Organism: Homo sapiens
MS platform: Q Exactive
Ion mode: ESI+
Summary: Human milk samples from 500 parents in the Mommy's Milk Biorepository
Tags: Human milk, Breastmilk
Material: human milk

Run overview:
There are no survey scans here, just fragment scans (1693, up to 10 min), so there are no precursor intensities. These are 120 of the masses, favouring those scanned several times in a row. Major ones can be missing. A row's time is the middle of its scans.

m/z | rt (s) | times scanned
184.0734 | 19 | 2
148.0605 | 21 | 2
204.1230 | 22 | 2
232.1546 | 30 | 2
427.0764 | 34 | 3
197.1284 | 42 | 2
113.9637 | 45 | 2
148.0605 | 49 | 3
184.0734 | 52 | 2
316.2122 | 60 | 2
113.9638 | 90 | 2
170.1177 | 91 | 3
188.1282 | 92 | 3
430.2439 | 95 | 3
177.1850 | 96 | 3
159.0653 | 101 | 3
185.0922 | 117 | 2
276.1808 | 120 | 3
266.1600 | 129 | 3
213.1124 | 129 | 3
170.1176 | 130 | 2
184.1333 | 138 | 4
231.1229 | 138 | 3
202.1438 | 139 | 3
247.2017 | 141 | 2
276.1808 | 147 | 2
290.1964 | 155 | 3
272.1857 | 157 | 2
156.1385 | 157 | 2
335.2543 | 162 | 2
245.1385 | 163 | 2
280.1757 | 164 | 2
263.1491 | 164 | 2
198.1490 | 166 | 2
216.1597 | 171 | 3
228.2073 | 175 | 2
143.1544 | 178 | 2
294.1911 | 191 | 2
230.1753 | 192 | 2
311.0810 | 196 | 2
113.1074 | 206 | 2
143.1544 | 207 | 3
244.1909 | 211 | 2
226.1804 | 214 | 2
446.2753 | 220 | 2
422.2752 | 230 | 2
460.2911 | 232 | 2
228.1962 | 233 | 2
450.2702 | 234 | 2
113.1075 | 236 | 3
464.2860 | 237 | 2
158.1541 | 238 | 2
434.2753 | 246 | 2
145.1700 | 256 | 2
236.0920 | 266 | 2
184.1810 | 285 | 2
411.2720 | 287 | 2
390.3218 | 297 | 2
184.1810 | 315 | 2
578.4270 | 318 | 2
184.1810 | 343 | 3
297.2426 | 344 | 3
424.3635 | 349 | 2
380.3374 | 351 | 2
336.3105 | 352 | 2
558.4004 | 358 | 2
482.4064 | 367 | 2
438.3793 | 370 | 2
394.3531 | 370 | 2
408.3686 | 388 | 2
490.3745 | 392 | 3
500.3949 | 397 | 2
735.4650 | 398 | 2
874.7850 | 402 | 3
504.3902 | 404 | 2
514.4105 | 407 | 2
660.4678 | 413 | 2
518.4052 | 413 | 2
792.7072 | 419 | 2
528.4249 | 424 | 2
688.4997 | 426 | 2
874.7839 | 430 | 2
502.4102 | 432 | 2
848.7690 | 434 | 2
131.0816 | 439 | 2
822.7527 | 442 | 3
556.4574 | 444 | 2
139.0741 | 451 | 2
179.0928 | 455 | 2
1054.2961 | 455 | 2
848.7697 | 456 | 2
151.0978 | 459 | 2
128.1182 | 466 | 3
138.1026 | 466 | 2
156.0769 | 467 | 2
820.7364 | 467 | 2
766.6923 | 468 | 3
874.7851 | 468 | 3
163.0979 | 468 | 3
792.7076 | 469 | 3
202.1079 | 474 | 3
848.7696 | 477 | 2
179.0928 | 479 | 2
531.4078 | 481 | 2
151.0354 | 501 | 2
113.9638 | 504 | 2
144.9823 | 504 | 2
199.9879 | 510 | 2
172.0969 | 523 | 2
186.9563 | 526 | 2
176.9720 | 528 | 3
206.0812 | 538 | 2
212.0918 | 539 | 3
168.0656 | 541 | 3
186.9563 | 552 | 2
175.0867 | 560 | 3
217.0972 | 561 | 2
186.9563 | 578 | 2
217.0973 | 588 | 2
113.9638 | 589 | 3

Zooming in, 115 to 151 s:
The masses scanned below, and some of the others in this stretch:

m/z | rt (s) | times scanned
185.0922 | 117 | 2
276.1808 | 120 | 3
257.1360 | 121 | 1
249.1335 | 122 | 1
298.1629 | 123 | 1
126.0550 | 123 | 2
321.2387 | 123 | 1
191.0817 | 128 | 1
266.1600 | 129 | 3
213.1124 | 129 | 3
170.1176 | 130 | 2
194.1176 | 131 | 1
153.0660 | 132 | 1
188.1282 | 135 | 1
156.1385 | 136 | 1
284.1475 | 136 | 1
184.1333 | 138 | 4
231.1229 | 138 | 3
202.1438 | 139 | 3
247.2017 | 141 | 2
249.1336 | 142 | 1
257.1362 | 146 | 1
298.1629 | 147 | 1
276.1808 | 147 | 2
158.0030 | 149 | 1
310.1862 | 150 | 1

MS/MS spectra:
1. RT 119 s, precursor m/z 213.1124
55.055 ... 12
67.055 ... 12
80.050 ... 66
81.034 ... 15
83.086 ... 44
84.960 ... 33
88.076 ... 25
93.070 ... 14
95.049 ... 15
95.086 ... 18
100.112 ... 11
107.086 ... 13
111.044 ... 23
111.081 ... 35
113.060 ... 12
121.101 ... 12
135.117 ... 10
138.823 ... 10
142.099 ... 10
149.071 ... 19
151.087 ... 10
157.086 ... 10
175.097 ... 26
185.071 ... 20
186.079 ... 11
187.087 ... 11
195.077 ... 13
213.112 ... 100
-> Ion formula probably C11H17O4+. (p = 0.55).
Possible structures for C11H18O5 [M+H-H2O]+ (probability): 8-(oxiran-2-ylmethoxy)-8-oxooctanoic acid, O=C(O)CCCCCCC(=O)OCC1CO1, p=11%; something else, p=89%
Peaks: 213.112 = precursor; 175.097 = C8H15O4+ (C3H2 lost); 157.086 = C8H13O3+ (C3H4O lost); 135.117 = C10H15+ (CH2O4 lost); 121.101 = C9H13+ (C2H4O4 lost); 113.060 = C6H9O2+ (C5H8O2 lost); 111.081 = C7H11O+ (C4H6O3 lost); 111.044 = C6H7O2+ (C5H10O2 lost); 107.086 = C8H11+ (C3H6O4 lost); 95.086 = C7H11+ (C4H6O4 lost); 95.049 = C6H7O+ (C5H10O3 lost); 93.070 = C7H9+ (C4H8O4 lost); 83.086 = C6H11+ (C5H6O4 lost); 81.034 = C5H5O+ (C6H12O3 lost); 67.055 = C5H7+ (C6H10O4 lost); 55.055 = C4H7+ (C7H10O4 lost)

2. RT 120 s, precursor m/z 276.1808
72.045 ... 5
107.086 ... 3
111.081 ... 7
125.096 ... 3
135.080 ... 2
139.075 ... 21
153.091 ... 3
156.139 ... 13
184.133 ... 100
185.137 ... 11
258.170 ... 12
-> Likely formula C13H25NO5 ([M+H]+, ion C13H26NO5+). (p = 0.99). Class: Fatty Acyls.
Possible structures for C13H25NO5 [M+H]+ (probability): CN(C)C(=O)CCCCCCC(=O)OCC(O)CO (in silico), p=19%; something else, p=81%
Peaks: 258.170 = C13H24NO4+ (H2O lost); 184.133 = C10H18NO2+ (C3H8O3 lost); 156.139 = C9H18NO+ (C4H8O4 lost); 139.075 = C8H11O2+; 111.081 = C7H11O+ (C6H15NO4 lost); 72.045 = C3H6NO+

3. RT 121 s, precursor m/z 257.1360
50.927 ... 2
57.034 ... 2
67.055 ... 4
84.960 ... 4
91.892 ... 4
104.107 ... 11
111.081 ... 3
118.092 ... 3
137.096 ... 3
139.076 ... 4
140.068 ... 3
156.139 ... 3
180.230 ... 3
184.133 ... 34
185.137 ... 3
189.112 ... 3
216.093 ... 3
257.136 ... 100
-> Ion formula C11H22NaO5+; adduct and structure open. This ion alone may not settle the call.

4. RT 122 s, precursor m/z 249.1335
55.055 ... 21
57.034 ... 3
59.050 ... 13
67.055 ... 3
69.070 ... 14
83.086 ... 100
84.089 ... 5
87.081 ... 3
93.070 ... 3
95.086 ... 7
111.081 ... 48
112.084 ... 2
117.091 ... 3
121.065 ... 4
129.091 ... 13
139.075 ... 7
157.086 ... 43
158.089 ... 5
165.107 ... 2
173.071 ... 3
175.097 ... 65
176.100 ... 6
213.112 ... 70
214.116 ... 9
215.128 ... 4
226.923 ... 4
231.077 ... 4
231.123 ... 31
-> Tentatively the lipid MG 8:1;O2 (C11H20O6, [M+H]+). (p = 0.55).
Peaks: 231.123 = C11H19O5+ (H2O lost); 213.112 = C11H17O4+ (2 H2O lost); 175.097 = C8H15O4+ (C3H6O2 lost); 157.086 = C8H13O3+ (C3H8O3 lost); 139.075 = C8H11O2+; 129.091 = C7H13O2+ (C4H8O4 lost); 111.081 = C7H11O+ (C4H10O5 lost); 95.086 = C7H11+ (C4H10O6 lost); 83.086 = C6H11+ (C5H10O6 lost); 69.070 = C5H9+ (C6H12O6 lost); 59.050 = C3H7O+ (C8H14O5 lost); 55.055 = C4H7+ (C7H14O6 lost)

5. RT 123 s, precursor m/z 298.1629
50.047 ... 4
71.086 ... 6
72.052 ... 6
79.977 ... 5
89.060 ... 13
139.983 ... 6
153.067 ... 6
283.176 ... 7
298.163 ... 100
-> Appears at about the same time as scan 2, and the two masses fit one molecule, C13H25NO5, as [M+H]+ there and [M+Na]+ here. So this ion is probably C13H25NNaO5+.

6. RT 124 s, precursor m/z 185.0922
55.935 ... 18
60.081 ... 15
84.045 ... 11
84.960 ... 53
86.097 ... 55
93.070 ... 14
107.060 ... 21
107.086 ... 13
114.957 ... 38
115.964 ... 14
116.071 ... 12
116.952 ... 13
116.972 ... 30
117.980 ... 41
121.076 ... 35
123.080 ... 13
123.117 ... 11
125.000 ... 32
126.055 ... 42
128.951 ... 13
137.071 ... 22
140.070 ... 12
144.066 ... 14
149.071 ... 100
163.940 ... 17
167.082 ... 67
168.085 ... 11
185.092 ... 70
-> Ion formula C8H13N2O3+; adduct and structure open. (p = 0.97).
Possible structures for C8H12N2O3 [M+H]+ (probability): 4-pyrazin-2-ylbutane-1,2,3-triol, OCC(O)C(O)Cc1cnccn1, p=22%; 3-[3-(hydroxymethyl)pyrazin-2-yl]propane-1,2-diol, OCc1nccnc1CC(O)CO, p=6%; something else, p=72%
Peaks: 185.092 = precursor; 167.082 = C8H11N2O2+ (H2O lost); 149.071 = C8H9N2O+ (2 H2O lost); 144.066 = C6H10NO3+ (C2H3N lost); 140.070 = C7H10NO2+ (CH3NO lost); 137.071 = C7H9N2O+ (CH4O2 lost); 126.055 = C6H8NO2+ (C2H5NO lost); 121.076 = C7H9N2+ (CH2O2 + H2O lost); 116.071 = C5H10NO2+ (C3H3NO lost); 107.060 = C6H7N2+ (C2H6O3 lost); 93.070 = C7H9+ (CH4N2O3 lost); 86.097 = C5H12N+ (C3HNO3 lost); 84.045 = C4H6NO+ (C4H7NO2 lost); 60.081 = C3H10N+ (C5H3NO3 lost)

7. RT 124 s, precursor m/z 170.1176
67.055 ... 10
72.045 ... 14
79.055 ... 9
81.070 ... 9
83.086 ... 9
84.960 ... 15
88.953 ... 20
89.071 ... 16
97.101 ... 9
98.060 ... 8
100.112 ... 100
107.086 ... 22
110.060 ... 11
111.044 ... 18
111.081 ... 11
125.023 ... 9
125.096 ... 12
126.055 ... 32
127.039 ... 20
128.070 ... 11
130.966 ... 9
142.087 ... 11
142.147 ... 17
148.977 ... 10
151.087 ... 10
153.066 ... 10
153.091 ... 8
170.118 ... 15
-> Ion formula C9H16NO2+; adduct and structure open. (p = 1.00).
Peaks: 170.118 = precursor; 153.091 = C9H13O2+ (NH3 lost); 142.087 = C7H12NO2+ (C2H4 lost); 128.070 = C6H10NO2+ (C3H6 lost); 126.055 = C6H8NO2+ (C3H8 lost); 125.096 = C8H13O+ (CH3NO lost); 111.081 = C7H11O+ (C2H5NO lost); 111.044 = C6H7O2+ (C3H9N lost); 110.060 = C6H8NO+ (C3H8O lost); 107.086 = C8H11+ (CH5NO2 lost); 100.112 = C6H14N+ (C3H2O2 lost); 98.060 = C5H8NO+ (C4H8O lost); 97.101 = C7H13+ (C2H3NO2 lost); 83.086 = C6H11+ (C3H5NO2 lost); 81.070 = C6H9+ (C3H7NO2 lost); 79.055 = C6H7+ (C3H9NO2 lost); 72.045 = C3H6NO+ (C6H10O lost); 67.055 = C5H7+ (C4H9NO2 lost)

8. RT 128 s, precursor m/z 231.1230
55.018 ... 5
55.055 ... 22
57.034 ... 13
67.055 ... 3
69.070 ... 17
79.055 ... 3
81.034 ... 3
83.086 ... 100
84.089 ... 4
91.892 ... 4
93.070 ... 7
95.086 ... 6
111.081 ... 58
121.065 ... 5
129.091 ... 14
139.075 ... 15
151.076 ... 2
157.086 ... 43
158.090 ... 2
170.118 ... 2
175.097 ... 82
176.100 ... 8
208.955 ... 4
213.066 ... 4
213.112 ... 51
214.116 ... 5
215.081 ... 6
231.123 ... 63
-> Ion formula C11H19O5+; adduct and structure open. (p = 1.00).
Peaks: 231.123 = precursor; 213.112 = C11H17O4+ (H2O lost); 175.097 = C8H15O4+ (C3H4O lost); 157.086 = C8H13O3+ (C3H6O2 lost); 139.075 = C8H11O2+ (C3H8O3 lost); 129.091 = C7H13O2+ (C4H6O3 lost); 121.065 = C8H9O+; 111.081 = C7H11O+ (C4H8O4 lost); 95.086 = C7H11+ (C4H8O5 lost); 93.070 = C7H9+ (C4H10O5 lost); 83.086 = C6H11+ (C5H8O5 lost); 69.070 = C5H9+ (C6H10O5 lost); 57.034 = C3H5O+ (C8H14O4 lost); 55.055 = C4H7+ (C7H12O5 lost); 55.018 = C3H3O+ (C8H16O4 lost)

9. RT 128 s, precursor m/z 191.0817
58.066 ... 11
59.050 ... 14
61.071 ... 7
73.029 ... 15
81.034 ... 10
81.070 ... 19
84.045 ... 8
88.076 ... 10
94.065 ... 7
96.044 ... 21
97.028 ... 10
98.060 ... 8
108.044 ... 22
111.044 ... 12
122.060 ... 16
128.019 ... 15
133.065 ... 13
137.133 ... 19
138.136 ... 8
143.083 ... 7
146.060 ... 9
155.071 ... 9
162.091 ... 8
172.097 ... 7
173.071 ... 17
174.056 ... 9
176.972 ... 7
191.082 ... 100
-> Ion formula C10H11N2O2+; adduct and structure open. (p = 0.95).
Peaks: 191.082 = precursor; 174.056 = C10H8NO2+ (NH3 lost); 173.071 = C10H9N2O+ (H2O lost); 146.060 = C9H8NO+ (CH3NO lost); 133.065 = C9H9O+ (CH2N2O lost); 122.060 = C7H8NO+ (C3H3NO lost); 111.044 = C6H7O2+ (C4H4N2 lost); 108.044 = C6H6NO+ (C4H5NO lost); 98.060 = C5H8NO+ (C5H3NO lost); 97.028 = C5H5O2+ (C5H6N2 lost); 96.044 = C5H6NO+ (C5H5NO lost); 94.065 = C6H8N+ (C4H3NO2 lost); 84.045 = C4H6NO+ (C6H5NO lost); 81.070 = C6H9+ (C4H2N2O2 lost); 81.034 = C5H5O+ (C5H6N2O lost); 73.029 = C3H5O2+ (C7H6N2 lost); 59.050 = C3H7O+ (C7H4N2O lost)

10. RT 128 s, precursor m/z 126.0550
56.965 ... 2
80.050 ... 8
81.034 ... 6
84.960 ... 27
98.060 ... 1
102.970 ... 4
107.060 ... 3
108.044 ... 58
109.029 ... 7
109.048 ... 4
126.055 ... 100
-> Likely formula C6H7NO2 ([M+H]+, ion C6H8NO2+). (p = 0.96). Class: Phenols.
Possible structures for C6H7NO2 [M+H]+ (probability): 4-aminobenzene-1,3-diol, Nc1ccc(O)cc1O, p=6%; 4-Aminocatechol, Nc1ccc(O)c(O)c1, p=6%; 3-aminobenzene-1,2-diol, Nc1cccc(O)c1O, p=6%; 2-aminobenzene-1,3-diol, Nc1c(O)cccc1O, p=5%; aminohydroquinone, Nc1cc(O)ccc1O, p=4%; something else, p=73%
Peaks: 126.055 = precursor; 109.029 = C6H5O2+ (NH3 lost); 108.044 = C6H6NO+ (H2O lost); 81.034 = C5H5O+ (CH3NO lost); 80.050 = C5H6N+ (CH2O2 lost)

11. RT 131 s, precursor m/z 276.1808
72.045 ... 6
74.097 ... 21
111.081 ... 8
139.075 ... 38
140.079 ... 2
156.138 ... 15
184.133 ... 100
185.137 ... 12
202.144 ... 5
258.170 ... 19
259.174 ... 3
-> Likely formula C13H25NO5 ([M+H]+, ion C13H26NO5+). (p = 0.98). Class: Fatty Acyls.
Possible structures for C13H25NO5 [M+H]+ (probability): CN(C)C(=O)CCCCCCC(=O)OCC(O)CO (in silico), p=19%; something else, p=81%
Peaks: 258.170 = C13H24NO4+ (H2O lost); 202.144 = C10H20NO3+ (C3H6O2 lost); 184.133 = C10H18NO2+ (C3H8O3 lost); 156.138 = C9H18NO+ (C4H8O4 lost); 139.075 = C8H11O2+; 111.081 = C7H11O+ (C6H15NO4 lost); 74.097 = C4H12N+; 72.045 = C3H6NO+

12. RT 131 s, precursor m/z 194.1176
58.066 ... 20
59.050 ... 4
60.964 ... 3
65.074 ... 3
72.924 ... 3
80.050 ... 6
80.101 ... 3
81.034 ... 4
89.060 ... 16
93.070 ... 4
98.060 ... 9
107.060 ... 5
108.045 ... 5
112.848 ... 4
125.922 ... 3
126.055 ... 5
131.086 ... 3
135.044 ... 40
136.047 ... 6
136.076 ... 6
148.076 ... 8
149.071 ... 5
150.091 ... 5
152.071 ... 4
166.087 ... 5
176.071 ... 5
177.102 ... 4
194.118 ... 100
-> Ion formula C11H16NO2+; adduct and structure open. (p = 0.99).
Possible structures (probability): (3-carboxyphenyl)methyl-trimethylazanium, C[N+](C)(C)Cc1cccc(C(=O)O)c1 as [M]+, p=22%; (4-carboxyphenyl)methyl-trimethylazanium, C[N+](C)(C)Cc1ccc(C(=O)O)cc1 as [M]+, p=15%; 1,3-Benzodioxolylbutanamine, CCC(N)Cc1ccc2c(c1)OCO2 as [M+H]+, p=8%; C[N+](C)(C)Cc1ccc2c(c1)OCO2 as [M]+ (in silico), p=3%; something else, p=52%
Peaks: 194.118 = precursor; 166.087 = C9H12NO2+ (C2H4 lost); 152.071 = C8H10NO2+ (C3H6 lost); 150.091 = C9H12NO+ (C2H4O lost); 148.076 = C9H10NO+ (C2H6O lost); 136.076 = C8H10NO+ (C3H6O lost); 135.044 = C8H7O2+ (C3H9N lost); 131.086 = C10H11+ (CH5NO2 lost); 126.055 = C6H8NO2+ (C5H8 lost); 108.045 = C6H6NO+ (C5H10O lost); 98.060 = C5H8NO+ (C6H8O lost); 93.070 = C7H9+ (C4H7NO2 lost); 81.034 = C5H5O+ (C6H11NO lost); 80.050 = C5H6N+ (C6H10O2 lost); 59.050 = C3H7O+ (C8H9NO lost); 58.066 = C3H8N+ (C8H8O2 lost)

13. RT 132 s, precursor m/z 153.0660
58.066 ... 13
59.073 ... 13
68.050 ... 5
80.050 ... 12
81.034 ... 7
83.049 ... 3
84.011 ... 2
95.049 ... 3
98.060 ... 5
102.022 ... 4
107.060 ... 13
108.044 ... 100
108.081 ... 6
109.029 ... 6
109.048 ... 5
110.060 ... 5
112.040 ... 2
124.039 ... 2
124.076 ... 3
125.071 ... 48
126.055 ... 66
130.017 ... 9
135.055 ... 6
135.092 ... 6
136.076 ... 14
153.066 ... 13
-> Ion formula C7H9N2O2+; adduct and structure open. (p = 1.00).
Peaks: 153.066 = precursor; 135.055 = C7H7N2O+ (H2O lost); 126.055 = C6H8NO2+ (HCN lost); 125.071 = C6H9N2O+ (CO lost); 110.060 = C6H8NO+ (HNCO lost); 109.029 = C6H5O2+ (CH4N2 lost); 108.044 = C6H6NO+ (CH3NO lost); 107.060 = C6H7N2+ (CH2O2 lost); 98.060 = C5H8NO+ (C2HNO lost); 81.034 = C5H5O+ (C2H4N2O lost); 80.050 = C5H6N+ (C2H3NO2 lost); 68.050 = C4H6N+ (C3H3NO2 lost)

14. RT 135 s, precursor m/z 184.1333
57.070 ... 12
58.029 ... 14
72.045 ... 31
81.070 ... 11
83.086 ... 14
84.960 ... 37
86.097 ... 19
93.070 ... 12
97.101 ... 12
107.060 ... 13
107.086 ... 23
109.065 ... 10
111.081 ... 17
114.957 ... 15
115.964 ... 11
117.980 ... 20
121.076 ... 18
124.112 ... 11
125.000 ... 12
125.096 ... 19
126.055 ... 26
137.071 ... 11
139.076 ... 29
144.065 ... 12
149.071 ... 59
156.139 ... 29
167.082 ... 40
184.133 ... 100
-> Ion formula C10H18NO2+; adduct and structure open. This ion alone may not settle the call. (p = 0.97).
Peaks: 184.133 = precursor; 156.139 = C9H18NO+ (CO lost); 139.076 = C8H11O2+ (C2H7N lost); 126.055 = C6H8NO2+ (C4H10 lost); 125.096 = C8H13O+ (C2H5NO lost); 124.112 = C8H14N+ (C2H4O2 lost); 111.081 = C7H11O+ (C3H7NO lost); 109.065 = C7H9O+ (C3H9NO lost); 107.086 = C8H11+ (C2H7NO2 lost); 97.101 = C7H13+ (C3H5NO2 lost); 93.070 = C7H9+ (C3H9NO2 lost); 86.097 = C5H12N+ (C5H6O2 lost); 83.086 = C6H11+ (C4H7NO2 lost); 81.070 = C6H9+ (C4H9NO2 lost); 72.045 = C3H6NO+ (C7H12O lost); 58.029 = C2H4NO+ (C8H14O lost); 57.070 = C4H9+ (C6H9NO2 lost)

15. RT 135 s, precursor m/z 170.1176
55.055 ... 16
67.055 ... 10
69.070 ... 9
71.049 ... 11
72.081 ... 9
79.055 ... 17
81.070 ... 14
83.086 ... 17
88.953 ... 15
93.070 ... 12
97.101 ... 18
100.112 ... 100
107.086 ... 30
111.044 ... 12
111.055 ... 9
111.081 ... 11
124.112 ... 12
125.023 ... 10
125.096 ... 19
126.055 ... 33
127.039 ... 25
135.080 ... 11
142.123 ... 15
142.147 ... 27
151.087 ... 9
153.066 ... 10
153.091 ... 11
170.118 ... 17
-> Ion formula C9H16NO2+; adduct and structure open. (p = 1.00).
Peaks: 170.118 = precursor; 153.091 = C9H13O2+ (NH3 lost); 142.123 = C8H16NO+ (CO lost); 135.080 = C9H11O+ (H2O + NH3 lost); 126.055 = C6H8NO2+ (C3H8 lost); 125.096 = C8H13O+ (CH3NO lost); 124.112 = C8H14N+ (CH2O2 lost); 111.081 = C7H11O+ (C2H5NO lost); 111.044 = C6H7O2+ (C3H9N lost); 107.086 = C8H11+ (CH5NO2 lost); 100.112 = C6H14N+ (C3H2O2 lost); 97.101 = C7H13+ (C2H3NO2 lost); 93.070 = C7H9+ (C2H7NO2 lost); 83.086 = C6H11+ (C3H5NO2 lost); 81.070 = C6H9+ (C3H7NO2 lost); 79.055 = C6H7+ (C3H9NO2 lost); 72.081 = C4H10N+ (C5H6O2 lost); 71.049 = C4H7O+ (C5H9NO lost); 69.070 = C5H9+ (C4H7NO2 lost); 67.055 = C5H7+ (C4H9NO2 lost); 55.055 = C4H7+ (C5H9NO2 lost)

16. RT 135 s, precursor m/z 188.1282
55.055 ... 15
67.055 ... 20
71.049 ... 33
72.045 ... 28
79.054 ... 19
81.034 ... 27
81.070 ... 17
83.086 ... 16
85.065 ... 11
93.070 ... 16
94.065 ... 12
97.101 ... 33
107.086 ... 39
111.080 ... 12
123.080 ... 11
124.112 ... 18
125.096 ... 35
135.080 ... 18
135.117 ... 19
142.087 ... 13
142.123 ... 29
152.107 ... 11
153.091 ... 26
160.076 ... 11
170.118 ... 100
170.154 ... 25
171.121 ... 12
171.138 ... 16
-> Ion formula C9H18NO3+; adduct and structure open. (p = 0.96).
Peaks: 170.118 = C9H16NO2+ (H2O lost); 153.091 = C9H13O2+ (H2O + NH3 lost); 152.107 = C9H14NO+ (2 H2O lost); 142.123 = C8H16NO+ (CH2O2 lost); 142.087 = C7H12NO2+ (C2H6O lost); 135.080 = C9H11O+ (2 H2O + NH3 lost); 125.096 = C8H13O+ (CH5NO2 lost); 124.112 = C8H14N+ (CH2O2 + H2O lost); 123.080 = C8H11O+; 111.080 = C7H11O+ (C2H7NO2 lost); 107.086 = C8H11+; 97.101 = C7H13+ (C2H5NO3 lost); 94.065 = C6H8N+; 93.070 = C7H9+; 85.065 = C5H9O+ (C4H9NO2 lost); 83.086 = C6H11+ (C3H7NO3 lost); 81.070 = C6H9+ (C3H9NO3 lost); 81.034 = C5H5O+; 79.054 = C6H7+; 72.045 = C3H6NO+ (C6H12O2 lost); 71.049 = C4H7O+ (C5H11NO2 lost); 67.055 = C5H7+ (C4H11NO3 lost); 55.055 = C4H7+ (C5H11NO3 lost)

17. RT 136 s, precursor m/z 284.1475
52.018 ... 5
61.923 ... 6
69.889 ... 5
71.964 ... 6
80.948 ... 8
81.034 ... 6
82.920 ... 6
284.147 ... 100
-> Ion formula probably C12H23NNaO5+. This ion alone may not settle the call.

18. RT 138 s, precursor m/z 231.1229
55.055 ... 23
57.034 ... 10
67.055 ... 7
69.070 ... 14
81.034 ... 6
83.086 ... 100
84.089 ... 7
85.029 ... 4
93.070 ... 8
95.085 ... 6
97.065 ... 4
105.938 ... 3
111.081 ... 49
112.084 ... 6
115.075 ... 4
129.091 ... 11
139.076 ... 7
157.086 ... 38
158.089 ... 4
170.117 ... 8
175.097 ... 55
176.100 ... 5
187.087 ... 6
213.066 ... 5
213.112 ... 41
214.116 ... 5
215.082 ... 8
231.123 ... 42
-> Ion formula C11H19O5+; adduct and structure open. (p = 1.00).
Peaks: 231.123 = precursor; 213.112 = C11H17O4+ (H2O lost); 175.097 = C8H15O4+ (C3H4O lost); 157.086 = C8H13O3+ (C3H6O2 lost); 139.076 = C8H11O2+ (C3H8O3 lost); 129.091 = C7H13O2+ (C4H6O3 lost); 111.081 = C7H11O+ (C4H8O4 lost); 95.085 = C7H11+ (C4H8O5 lost); 93.070 = C7H9+ (C4H10O5 lost); 83.086 = C6H11+ (C5H8O5 lost); 81.034 = C5H5O+ (C6H14O4 lost); 69.070 = C5H9+ (C6H10O5 lost); 67.055 = C5H7+ (C6H12O5 lost); 57.034 = C3H5O+ (C8H14O4 lost); 55.055 = C4H7+ (C7H12O5 lost)

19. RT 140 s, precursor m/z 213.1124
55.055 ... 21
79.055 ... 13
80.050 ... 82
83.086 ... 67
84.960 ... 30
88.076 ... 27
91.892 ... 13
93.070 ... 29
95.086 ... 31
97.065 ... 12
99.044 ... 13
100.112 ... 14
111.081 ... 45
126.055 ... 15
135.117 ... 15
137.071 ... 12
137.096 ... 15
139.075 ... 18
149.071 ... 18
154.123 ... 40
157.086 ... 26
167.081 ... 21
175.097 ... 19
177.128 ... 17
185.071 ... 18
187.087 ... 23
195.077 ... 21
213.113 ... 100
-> Ion formula probably C11H17O4+.

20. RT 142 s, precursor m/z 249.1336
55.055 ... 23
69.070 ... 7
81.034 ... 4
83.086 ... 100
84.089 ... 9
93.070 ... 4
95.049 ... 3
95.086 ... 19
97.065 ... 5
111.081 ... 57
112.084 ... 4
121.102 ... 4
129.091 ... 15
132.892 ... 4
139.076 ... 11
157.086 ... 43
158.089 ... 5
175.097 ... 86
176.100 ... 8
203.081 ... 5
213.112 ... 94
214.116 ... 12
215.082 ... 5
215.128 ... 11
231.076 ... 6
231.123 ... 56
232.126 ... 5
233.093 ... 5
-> Tentatively the lipid MG 8:1;O2 (C11H20O6, [M+H]+). (p = 0.55).
Peaks: 231.123 = C11H19O5+ (H2O lost); 213.112 = C11H17O4+ (2 H2O lost); 175.097 = C8H15O4+ (C3H6O2 lost); 157.086 = C8H13O3+ (C3H8O3 lost); 139.076 = C8H11O2+; 129.091 = C7H13O2+ (C4H8O4 lost); 111.081 = C7H11O+ (C4H10O5 lost); 97.065 = C6H9O+ (C5H12O5 lost); 95.086 = C7H11+ (C4H10O6 lost); 83.086 = C6H11+ (C5H10O6 lost); 81.034 = C5H5O+; 69.070 = C5H9+ (C6H12O6 lost); 55.055 = C4H7+ (C7H14O6 lost)

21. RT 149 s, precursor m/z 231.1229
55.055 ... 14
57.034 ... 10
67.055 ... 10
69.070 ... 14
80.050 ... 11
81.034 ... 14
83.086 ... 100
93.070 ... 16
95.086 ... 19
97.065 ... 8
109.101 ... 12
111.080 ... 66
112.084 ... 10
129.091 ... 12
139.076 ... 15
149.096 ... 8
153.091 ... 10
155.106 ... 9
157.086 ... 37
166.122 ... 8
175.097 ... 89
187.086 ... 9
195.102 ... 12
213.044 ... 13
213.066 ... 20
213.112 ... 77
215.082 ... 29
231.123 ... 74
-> Appears at about the same time as scan 20, and the two masses fit one molecule, C11H20O6, as [M+H]+ there and [M+H-H2O]+ here. That would make the ion C11H19O5+.
Possible structures for C11H18O5 [M+H]+ (probability): 8-(oxiran-2-ylmethoxy)-8-oxooctanoic acid, O=C(O)CCCCCCC(=O)OCC1CO1, p=29%; something else, p=71%
Peaks: 231.123 = precursor; 213.112 = C11H17O4+ (H2O lost); 195.102 = C11H15O3+ (2 H2O lost); 175.097 = C8H15O4+ (C3H4O lost); 157.086 = C8H13O3+ (C3H6O2 lost); 155.106 = C9H15O2+ (C2H4O3 lost); 153.091 = C9H13O2+ (C2H6O3 lost); 149.096 = C10H13O+; 139.076 = C8H11O2+ (C3H8O3 lost); 129.091 = C7H13O2+ (C4H6O3 lost); 111.080 = C7H11O+ (C4H8O4 lost); 109.101 = C8H13+ (C3H6O5 lost); 97.065 = C6H9O+ (C5H10O4 lost); 95.086 = C7H11+ (C4H8O5 lost); 93.070 = C7H9+ (C4H10O5 lost); 83.086 = C6H11+ (C5H8O5 lost); 81.034 = C5H5O+ (C6H14O4 lost); 69.070 = C5H9+ (C6H10O5 lost); 67.055 = C5H7+ (C6H12O5 lost); 57.034 = C3H5O+ (C8H14O4 lost); 55.055 = C4H7+ (C7H12O5 lost)

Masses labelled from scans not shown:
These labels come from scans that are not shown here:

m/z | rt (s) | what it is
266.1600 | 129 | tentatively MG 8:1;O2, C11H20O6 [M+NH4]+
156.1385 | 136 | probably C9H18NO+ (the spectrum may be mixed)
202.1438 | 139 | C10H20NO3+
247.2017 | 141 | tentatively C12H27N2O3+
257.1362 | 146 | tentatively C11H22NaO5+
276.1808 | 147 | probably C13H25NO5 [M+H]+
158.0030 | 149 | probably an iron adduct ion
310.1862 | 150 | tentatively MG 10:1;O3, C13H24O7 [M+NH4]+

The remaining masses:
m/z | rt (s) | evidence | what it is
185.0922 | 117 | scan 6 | C8H13N2O3+
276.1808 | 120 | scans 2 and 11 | probably C13H25NO5 [M+H]+
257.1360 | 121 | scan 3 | probably C11H22NaO5+
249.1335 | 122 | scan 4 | tentatively MG 8:1;O2, C11H20O6 [M+H]+
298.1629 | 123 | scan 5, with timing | probably [M+Na]+ of the molecule that gives 276.1808 (C13H25NO5)
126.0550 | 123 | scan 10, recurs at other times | probably C6H7NO2 [M+H]+ (perhaps background, or a peak's tail)
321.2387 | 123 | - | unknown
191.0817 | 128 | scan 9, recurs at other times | C10H11N2O2+ (perhaps background, or a peak's tail)
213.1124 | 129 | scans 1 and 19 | tentatively C11H17O4+
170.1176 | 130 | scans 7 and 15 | C9H16NO2+
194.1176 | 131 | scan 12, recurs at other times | C11H16NO2+ (perhaps background, or a peak's tail)
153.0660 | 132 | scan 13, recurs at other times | C7H9N2O2+ (perhaps background, or a peak's tail)
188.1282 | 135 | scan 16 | C9H18NO3+
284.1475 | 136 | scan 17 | tentatively C12H23NNaO5+
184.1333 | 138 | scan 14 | probably C10H18NO2+
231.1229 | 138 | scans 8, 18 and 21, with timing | probably [M+H-H2O]+ of the molecule that gives 249.1336 (tentatively MG 8:1;O2)
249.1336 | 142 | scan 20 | tentatively MG 8:1;O2, C11H20O6 [M+H]+
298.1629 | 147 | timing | probably [M+Na]+ of the molecule that gives 276.1808 (C13H25NO5)

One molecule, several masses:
- At 120 s, 2 masses probably come from one molecule, C13H25NO5: 276.1808 [M+H]+ and 298.1629 [M+Na]+.
- At 142 s, 2 masses probably come from one molecule, tentatively MG 8:1;O2 (C11H20O6): 249.1336 [M+H]+ and 231.1229 [M+H-H2O]+.
- At 147 s, 2 masses probably come from one molecule, C13H25NO5: 276.1808 [M+H]+ and 298.1629 [M+Na]+.